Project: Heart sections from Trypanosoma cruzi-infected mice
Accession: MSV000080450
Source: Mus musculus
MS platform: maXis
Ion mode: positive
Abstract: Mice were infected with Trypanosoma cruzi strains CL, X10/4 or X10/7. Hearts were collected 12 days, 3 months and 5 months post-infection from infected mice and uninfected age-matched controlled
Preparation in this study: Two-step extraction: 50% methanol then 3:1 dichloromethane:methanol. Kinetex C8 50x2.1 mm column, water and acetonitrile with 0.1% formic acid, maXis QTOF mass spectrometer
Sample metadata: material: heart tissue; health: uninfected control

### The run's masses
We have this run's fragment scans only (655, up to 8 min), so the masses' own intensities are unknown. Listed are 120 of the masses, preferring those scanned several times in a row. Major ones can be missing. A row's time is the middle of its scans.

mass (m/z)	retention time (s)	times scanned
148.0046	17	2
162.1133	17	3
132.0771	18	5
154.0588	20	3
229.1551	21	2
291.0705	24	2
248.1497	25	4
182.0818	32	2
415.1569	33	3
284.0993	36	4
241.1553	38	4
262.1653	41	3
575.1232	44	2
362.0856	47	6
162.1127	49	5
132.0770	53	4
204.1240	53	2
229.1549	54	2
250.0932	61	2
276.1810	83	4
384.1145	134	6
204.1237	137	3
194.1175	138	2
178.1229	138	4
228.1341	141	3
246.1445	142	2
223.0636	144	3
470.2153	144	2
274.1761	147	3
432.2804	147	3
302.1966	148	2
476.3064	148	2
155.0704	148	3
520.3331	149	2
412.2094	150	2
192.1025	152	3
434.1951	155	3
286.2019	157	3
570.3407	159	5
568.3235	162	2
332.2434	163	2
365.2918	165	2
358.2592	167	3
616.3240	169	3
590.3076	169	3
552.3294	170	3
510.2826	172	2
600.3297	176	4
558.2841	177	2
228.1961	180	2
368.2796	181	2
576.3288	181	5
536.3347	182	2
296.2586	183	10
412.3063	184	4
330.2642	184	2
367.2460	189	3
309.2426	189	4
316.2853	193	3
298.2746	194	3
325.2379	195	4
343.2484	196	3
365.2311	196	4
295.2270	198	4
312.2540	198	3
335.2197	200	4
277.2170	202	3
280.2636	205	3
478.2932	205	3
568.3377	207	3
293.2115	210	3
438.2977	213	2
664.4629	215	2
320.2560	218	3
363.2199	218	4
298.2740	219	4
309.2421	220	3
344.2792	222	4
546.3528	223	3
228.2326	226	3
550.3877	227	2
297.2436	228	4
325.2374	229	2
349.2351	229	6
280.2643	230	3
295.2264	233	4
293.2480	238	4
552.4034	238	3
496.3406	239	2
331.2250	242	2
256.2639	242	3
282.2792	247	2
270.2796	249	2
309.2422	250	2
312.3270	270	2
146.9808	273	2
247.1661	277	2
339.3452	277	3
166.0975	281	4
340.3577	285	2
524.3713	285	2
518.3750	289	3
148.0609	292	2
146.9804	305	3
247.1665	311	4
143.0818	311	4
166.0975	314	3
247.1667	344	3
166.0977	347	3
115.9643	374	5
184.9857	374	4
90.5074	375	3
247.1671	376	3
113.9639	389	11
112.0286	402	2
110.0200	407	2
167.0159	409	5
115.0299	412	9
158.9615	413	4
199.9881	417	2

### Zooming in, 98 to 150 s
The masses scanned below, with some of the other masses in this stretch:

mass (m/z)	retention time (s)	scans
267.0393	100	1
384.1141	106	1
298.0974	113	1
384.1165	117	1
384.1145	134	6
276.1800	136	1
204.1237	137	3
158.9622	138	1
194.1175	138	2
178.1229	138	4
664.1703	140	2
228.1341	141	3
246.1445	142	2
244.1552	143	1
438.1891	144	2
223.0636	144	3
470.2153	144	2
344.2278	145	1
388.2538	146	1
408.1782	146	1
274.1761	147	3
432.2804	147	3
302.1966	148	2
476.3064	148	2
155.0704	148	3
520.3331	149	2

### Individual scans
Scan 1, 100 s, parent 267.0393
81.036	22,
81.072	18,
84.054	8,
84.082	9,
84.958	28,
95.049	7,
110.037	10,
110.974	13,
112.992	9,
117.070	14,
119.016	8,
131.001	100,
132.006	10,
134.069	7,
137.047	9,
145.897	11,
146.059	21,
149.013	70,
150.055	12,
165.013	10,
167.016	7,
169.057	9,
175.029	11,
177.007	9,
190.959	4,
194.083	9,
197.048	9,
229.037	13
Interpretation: Small ions: 84.082 C5H10N+, 84.054 C3H6N3+.

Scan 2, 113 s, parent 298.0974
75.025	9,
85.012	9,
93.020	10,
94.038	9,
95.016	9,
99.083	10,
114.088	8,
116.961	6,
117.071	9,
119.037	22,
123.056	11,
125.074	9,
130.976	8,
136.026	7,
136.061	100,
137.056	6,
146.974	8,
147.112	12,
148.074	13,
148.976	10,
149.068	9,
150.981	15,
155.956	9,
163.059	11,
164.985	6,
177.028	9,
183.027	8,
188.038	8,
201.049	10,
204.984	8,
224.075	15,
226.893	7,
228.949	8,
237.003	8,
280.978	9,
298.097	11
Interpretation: Tentative composition C11H16N5O3S+.
Ranked candidates for C11H15N5O3S [M+H]+: CSC1C(O)C(CO)OC1n1cnc2c(N)ncnc21 (0.21); 5'-methylthioadenosine, CSCC1OC(n2cnc3c(N)ncnc32)C(O)C1O (0.09); CC1(n2cnc3c(N)ncnc32)OC(CO)C(O)C1S (0.05); 2-(6-aminopurin-9-yl)-5-(2-sulfanylethyl)oxolane-3,4-diol, Nc1ncnc2c1ncn2C1OC(CCS)C(O)C1O (0.03); not listed (0.62)
Peaks: 298.097 precursor; 188.038 C7H10NO3S+ (loss of C4H6N4); 136.061 C5H6N5+ (loss of C6H10O3S); 123.056 C6H7N2O+ (loss of C5H9N3O2S); 95.016 C2H7O2S+; 85.012 C4H5S+; 75.025 C3H7S+

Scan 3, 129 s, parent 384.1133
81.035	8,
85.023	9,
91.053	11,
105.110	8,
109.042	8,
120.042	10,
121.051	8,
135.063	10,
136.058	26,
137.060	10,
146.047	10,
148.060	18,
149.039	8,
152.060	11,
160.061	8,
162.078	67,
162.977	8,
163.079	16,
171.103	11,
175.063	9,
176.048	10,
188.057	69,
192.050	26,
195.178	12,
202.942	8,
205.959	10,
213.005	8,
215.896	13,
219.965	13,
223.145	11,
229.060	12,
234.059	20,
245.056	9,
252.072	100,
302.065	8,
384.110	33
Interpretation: [M+H]+ of C14H17N5O8; best candidate, uncertain: S-N6-succinyladenosine, O=C(O)CC(Nc1ncnc2c1ncn2C1OC(CO)C(O)C1O)C(=O)O.
Ranked candidates for C14H17N5O8 [M+H]+: S-N6-succinyladenosine, O=C(O)CC(Nc1ncnc2c1ncn2C1OC(CO)C(O)C1O)C(=O)O (0.52); not listed (0.48)
Peaks: 245.056 C12H9N2O4+ (loss of C2H9N3O4); 229.060 C12H9N2O3+ (loss of C2H9N3O5); 213.005 C8H5O7+ (loss of C6H13N5O); 192.050 C6H10NO6+ (loss of C8H8N4O2); 171.103 C9H15O3+; 146.047 C6H4N5+; 91.053 C7H7+; 81.035 C5H5O+

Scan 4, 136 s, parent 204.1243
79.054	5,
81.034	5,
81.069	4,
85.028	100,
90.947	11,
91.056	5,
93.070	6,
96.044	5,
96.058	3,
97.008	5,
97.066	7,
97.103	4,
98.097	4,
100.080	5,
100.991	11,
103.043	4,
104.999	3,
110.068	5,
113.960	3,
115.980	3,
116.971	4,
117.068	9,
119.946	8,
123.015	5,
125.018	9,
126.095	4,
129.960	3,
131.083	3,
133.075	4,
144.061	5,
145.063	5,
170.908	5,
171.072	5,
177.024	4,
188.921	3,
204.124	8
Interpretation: Tentative composition C9H18NO4+.
Peaks: 204.124 precursor; 98.097 C6H12N+ (loss of C3H6O4); 97.066 C6H9O+ (loss of C3H9NO3); 96.044 C5H6NO+; 93.070 C7H9+; 85.028 C4H5O2+ (loss of C5H13NO2); 81.069 C6H9+ (loss of C3H9NO4); 81.034 C5H5O+; 79.054 C6H7+

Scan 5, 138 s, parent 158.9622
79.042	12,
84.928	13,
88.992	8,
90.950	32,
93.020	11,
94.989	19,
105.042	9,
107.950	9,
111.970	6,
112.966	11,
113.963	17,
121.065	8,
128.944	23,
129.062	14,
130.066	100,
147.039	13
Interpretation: Reads as salt cluster ion. A better scan would help confirm this.

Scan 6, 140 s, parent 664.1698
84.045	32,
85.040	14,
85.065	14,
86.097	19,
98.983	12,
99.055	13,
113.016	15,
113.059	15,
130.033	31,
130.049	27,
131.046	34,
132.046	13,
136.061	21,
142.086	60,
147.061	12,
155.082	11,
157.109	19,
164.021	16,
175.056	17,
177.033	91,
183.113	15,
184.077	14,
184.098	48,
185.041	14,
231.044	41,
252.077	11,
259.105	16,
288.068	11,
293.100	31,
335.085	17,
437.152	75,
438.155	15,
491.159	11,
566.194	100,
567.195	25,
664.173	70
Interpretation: Precursor loses H3PO4 to 566.194. Small ions: 86.097 C5H12N+, 85.040 C3H5N2O+, 84.045 C4H6NO+. Often a marker: 86.097 (leucine or isoleucine immonium), 84.045 (glutamate or glutamine fragment); isomers are possible.

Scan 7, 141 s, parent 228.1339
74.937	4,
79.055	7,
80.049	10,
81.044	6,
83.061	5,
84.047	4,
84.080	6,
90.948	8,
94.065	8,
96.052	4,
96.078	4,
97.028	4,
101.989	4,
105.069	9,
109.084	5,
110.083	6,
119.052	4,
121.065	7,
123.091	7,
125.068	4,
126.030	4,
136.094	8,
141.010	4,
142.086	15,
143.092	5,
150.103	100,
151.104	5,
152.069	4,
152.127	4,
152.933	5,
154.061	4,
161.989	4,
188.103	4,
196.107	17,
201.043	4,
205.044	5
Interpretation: Tentative composition C10H18N3O3+. A better scan would help confirm this.
Peaks: 196.107 C9H14N3O2+ (loss of CH4O); 188.103 C7H14N3O3+ (loss of C3H4); 152.069 C8H10NO2+ (loss of C2H8N2O); 150.103 C8H12N3+ (loss of C2H6O3); 142.086 C7H12NO2+ (loss of C3H6N2O); 123.091 C7H11N2+ (loss of C3H7NO3); 121.065 C8H9O+ (loss of C2H9N3O2); 105.069 C8H9+ (loss of C2H9N3O3); 97.028 C5H5O2+ (loss of C5H13N3O); 94.065 C6H8N+ (loss of C4H10N2O3); 84.080 C5H10N+ (loss of C5H8N2O3); 83.061 C4H7N2+ (loss of C6H11NO3); 81.044 C4H5N2+ (loss of C6H13NO3); 80.049 C5H6N+ (loss of C5H12N2O3); 79.055 C6H7+ (loss of C4H11N3O3)

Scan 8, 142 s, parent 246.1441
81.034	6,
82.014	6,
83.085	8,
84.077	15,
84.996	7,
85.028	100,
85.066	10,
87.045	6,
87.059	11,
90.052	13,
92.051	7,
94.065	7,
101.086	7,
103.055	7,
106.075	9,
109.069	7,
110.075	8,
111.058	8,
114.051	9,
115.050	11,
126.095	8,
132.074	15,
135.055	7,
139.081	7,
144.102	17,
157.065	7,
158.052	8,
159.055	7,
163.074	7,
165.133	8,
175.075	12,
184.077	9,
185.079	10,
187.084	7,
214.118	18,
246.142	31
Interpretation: Precursor loses CH4O to 214.118. Small ions: 87.045 C4H7O2+, 85.066 C5H9O+, 83.085 C6H11+.

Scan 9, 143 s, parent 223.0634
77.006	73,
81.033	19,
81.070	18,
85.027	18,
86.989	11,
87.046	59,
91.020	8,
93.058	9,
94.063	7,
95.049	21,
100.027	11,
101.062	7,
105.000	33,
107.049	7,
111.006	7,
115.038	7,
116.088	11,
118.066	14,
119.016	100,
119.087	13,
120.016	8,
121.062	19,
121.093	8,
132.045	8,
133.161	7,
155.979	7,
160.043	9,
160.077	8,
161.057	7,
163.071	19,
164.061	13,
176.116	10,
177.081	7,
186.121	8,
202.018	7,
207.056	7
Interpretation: Tentative composition C8H15O5S+. This spectrum alone may not be enough to confirm it.
Ranked candidates for C8H14O5S [M+H]+: methyl 3-(3-methoxy-3-oxopropyl)sulfinylpropanoate, COC(=O)CCS(=O)CCC(=O)OC (0.33); not listed (0.67)
Peaks: 119.016 C4H7O2S+ (loss of C4H8O3); 115.038 C5H7O3+ (loss of C3H8O2S); 107.049 C7H7O+; 105.000 C3H5O2S+ (loss of C5H10O3); 95.049 C6H7O+; 91.020 C3H7OS+ (loss of C5H8O4); 87.046 C4H7O2+ (loss of C4H8O3S); 86.989 C3H3OS+ (loss of C5H12O4); 85.027 C4H5O2+ (loss of C4H10O3S); 81.070 C6H9+ (loss of C2H6O5S); 81.033 C5H5O+; 77.006 C2H5OS+ (loss of C6H10O4)

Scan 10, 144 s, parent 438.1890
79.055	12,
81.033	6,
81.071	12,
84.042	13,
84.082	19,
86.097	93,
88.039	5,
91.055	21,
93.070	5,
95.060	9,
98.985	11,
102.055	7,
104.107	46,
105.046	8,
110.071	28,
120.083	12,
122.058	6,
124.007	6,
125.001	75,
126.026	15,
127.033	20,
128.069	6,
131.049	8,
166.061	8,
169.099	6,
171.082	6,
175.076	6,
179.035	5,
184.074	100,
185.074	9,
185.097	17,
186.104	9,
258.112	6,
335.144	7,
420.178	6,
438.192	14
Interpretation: Tentatively the lipid LPC 10:3;O2 (C18H32NO9P, [M+H]+).
Peaks: 438.192 precursor; 420.178 C18H31NO8P+ (loss of H2O); 335.144 C11H28O9P+ (loss of C7H5N); 185.097 C13H13O+; 179.035 C9H7O4+; 175.076 C11H11O2+; 171.082 C12H11O+; 169.099 C6H18O3P+; 131.049 C9H7O+; 125.001 C2H6O4P+; 104.107 C5H14NO+; 102.055 C4H8NO2+; 98.985 H4O4P+; 93.070 C7H9+; 91.055 C7H7+; 88.039 C3H6NO2+; 86.097 C5H12N+; 84.082 C5H10N+; 81.071 C6H9+; 81.033 C5H5O+; 79.055 C6H7+

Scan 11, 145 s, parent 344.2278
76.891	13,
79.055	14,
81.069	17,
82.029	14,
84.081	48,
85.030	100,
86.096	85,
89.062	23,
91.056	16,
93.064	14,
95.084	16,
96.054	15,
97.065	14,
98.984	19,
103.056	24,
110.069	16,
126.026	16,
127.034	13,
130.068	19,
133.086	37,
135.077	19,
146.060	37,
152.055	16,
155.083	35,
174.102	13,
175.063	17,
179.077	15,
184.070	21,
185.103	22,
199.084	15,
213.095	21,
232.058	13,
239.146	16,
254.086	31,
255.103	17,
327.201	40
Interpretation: Tentative composition C14H34NO8+. A better scan would help confirm this.

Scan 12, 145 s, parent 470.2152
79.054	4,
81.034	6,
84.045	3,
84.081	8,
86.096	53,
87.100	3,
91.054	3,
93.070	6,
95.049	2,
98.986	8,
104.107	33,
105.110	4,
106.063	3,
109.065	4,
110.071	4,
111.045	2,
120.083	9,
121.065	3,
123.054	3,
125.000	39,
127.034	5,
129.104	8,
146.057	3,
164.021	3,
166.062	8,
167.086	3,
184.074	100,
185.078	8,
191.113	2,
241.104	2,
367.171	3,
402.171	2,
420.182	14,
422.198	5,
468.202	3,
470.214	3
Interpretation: Tentatively the lipid PC 11:1;O2 (C19H36NO10P, [M+H]+).
Peaks: 470.214 precursor; 422.198 C18H33NO8P+ (loss of CH4O2); 420.182 C18H31NO8P+; 184.074 C5H15NO4P+; 166.062 C5H13NO3P+; 125.000 C2H6O4P+; 104.107 C5H14NO+; 93.070 C7H9+; 86.096 C5H12N+; 84.081 C5H10N+; 81.034 C5H5O+

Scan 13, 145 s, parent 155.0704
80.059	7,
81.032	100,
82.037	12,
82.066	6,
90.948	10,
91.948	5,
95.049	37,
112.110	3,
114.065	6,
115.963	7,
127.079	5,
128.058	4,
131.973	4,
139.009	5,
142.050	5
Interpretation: C8H11O3+; most likely C8H10O3 as [M+H]+. No structure assigned. A better scan would help confirm this.
Ranked candidates for C8H10O3 [M+H]+: methyl 3-(furan-2-yl)propanoate, COC(=O)CCc1ccco1 (0.37); methyl 3-(furan-3-yl)propanoate, COC(=O)CCc1ccoc1 (0.03); not listed (0.60)
Peaks: 95.049 C6H7O+ (loss of C2H4O2); 81.032 C5H5O+ (loss of C3H6O2)

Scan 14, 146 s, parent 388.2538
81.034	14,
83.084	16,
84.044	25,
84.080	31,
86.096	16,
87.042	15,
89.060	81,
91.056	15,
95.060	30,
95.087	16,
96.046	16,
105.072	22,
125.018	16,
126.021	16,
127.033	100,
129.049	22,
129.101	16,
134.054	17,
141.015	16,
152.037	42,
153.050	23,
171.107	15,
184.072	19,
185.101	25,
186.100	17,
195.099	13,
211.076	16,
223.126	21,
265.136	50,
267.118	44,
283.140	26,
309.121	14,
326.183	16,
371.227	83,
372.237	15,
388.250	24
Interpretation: Tentative composition C16H38NO9+. A better scan would help confirm this.

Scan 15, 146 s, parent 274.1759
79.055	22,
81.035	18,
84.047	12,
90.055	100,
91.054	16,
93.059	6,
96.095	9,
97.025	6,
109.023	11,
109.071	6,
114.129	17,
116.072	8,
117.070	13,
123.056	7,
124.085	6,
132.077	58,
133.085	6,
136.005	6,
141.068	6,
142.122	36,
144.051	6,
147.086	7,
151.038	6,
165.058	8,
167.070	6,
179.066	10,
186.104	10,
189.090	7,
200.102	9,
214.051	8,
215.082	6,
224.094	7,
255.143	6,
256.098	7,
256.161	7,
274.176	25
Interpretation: Tentative composition C12H24N3O4+. A better scan would help confirm this.
Peaks: 274.176 precursor; 200.102 C8H14N3O3+ (loss of C4H10O); 186.104 C11H12N3+; 167.070 C9H11O3+; 142.122 C8H16NO+ (loss of C4H8N2O3); 141.068 C6H9N2O2+ (loss of C6H15NO2); 132.077 C4H10N3O2+ (loss of C8H14O2); 123.056 C6H7N2O+; 117.070 C9H9+; 116.072 C5H10NO2+ (loss of C7H14N2O2); 114.129 C7H16N+ (loss of C5H8N2O4); 91.054 C7H7+; 90.055 C3H8NO2+ (loss of C9H16N2O2); 81.035 C5H5O+ (loss of C7H19N3O3); 79.055 C6H7+ (loss of C6H17N3O4)

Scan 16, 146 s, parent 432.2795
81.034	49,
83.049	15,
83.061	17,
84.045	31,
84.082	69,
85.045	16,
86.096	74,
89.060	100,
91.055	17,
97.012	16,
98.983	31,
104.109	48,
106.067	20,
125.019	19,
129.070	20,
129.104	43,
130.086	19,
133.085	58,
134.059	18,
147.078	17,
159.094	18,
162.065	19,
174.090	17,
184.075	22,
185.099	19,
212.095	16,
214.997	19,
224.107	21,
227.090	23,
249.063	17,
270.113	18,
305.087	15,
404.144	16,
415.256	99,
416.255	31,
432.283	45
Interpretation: Tentative composition C18H42NO10+. This spectrum alone may not be enough to confirm it.
Peaks: 432.283 precursor; 415.256 C18H39O10+ (loss of NH3); 227.090 C11H15O5+; 184.075 C12H10NO+; 174.090 C11H12NO+; 133.085 C6H13O3+; 129.070 C10H9+; 91.055 C7H7+; 89.060 C4H9O2+; 83.049 C5H7O+; 81.034 C5H5O+

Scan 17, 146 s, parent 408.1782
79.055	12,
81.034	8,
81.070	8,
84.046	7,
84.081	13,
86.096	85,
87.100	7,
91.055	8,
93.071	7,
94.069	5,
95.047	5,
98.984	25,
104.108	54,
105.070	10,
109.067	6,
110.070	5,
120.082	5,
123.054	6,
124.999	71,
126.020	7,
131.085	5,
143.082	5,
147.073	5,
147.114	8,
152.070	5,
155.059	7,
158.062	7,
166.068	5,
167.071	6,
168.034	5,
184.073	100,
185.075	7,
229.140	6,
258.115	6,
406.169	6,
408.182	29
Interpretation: Tentative composition C17H31NO8P+.
Peaks: 408.182 precursor; 258.115 C15H16NO3+; 184.073 C5H15NO4P+; 167.071 C9H11O3+; 152.070 C8H10NO2+; 131.085 C10H11+; 126.020 C5H4NO3+; 124.999 C2H6O4P+; 120.082 C8H10N+; 105.070 C8H9+; 104.108 C5H14NO+; 98.984 H4O4P+; 93.071 C7H9+; 91.055 C7H7+; 86.096 C5H12N+; 84.081 C5H10N+; 81.070 C6H9+; 81.034 C5H5O+; 79.055 C6H7+

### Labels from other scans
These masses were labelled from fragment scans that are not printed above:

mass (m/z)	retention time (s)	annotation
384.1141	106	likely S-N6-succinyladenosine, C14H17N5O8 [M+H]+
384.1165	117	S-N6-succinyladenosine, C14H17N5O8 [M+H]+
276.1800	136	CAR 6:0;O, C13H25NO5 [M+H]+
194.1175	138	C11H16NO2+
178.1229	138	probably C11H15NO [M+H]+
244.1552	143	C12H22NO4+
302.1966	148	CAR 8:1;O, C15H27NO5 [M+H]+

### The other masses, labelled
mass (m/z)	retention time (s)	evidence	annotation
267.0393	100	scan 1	unknown
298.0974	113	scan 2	tentatively C11H16N5O3S+
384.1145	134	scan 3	tentatively S-N6-succinyladenosine, C14H17N5O8 [M+H]+
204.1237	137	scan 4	tentatively C9H18NO4+
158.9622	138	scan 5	probably a salt cluster ion
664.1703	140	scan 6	unknown
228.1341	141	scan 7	tentatively C10H18N3O3+
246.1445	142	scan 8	unknown
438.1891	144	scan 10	tentatively LPC 10:3;O2, C18H32NO9P [M+H]+
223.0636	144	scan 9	tentatively C8H15O5S+
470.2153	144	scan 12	tentatively PC 11:1;O2, C19H36NO10P [M+H]+
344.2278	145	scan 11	tentatively C14H34NO8+, in a PEG-type series, so probably a contaminant
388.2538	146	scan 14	tentatively C16H38NO9+, in a PEG-type series, so probably a contaminant
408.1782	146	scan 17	tentatively C17H31NO8P+
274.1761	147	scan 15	tentatively C12H24N3O4+
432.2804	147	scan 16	tentatively C18H42NO10+, in a PEG-type series, so probably a contaminant
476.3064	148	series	probably an ethoxylated polymer, in a series with steps of C2H4O
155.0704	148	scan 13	probably C8H10O3 [M+H]+
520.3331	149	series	probably an ethoxylated polymer, in a series with steps of C2H4O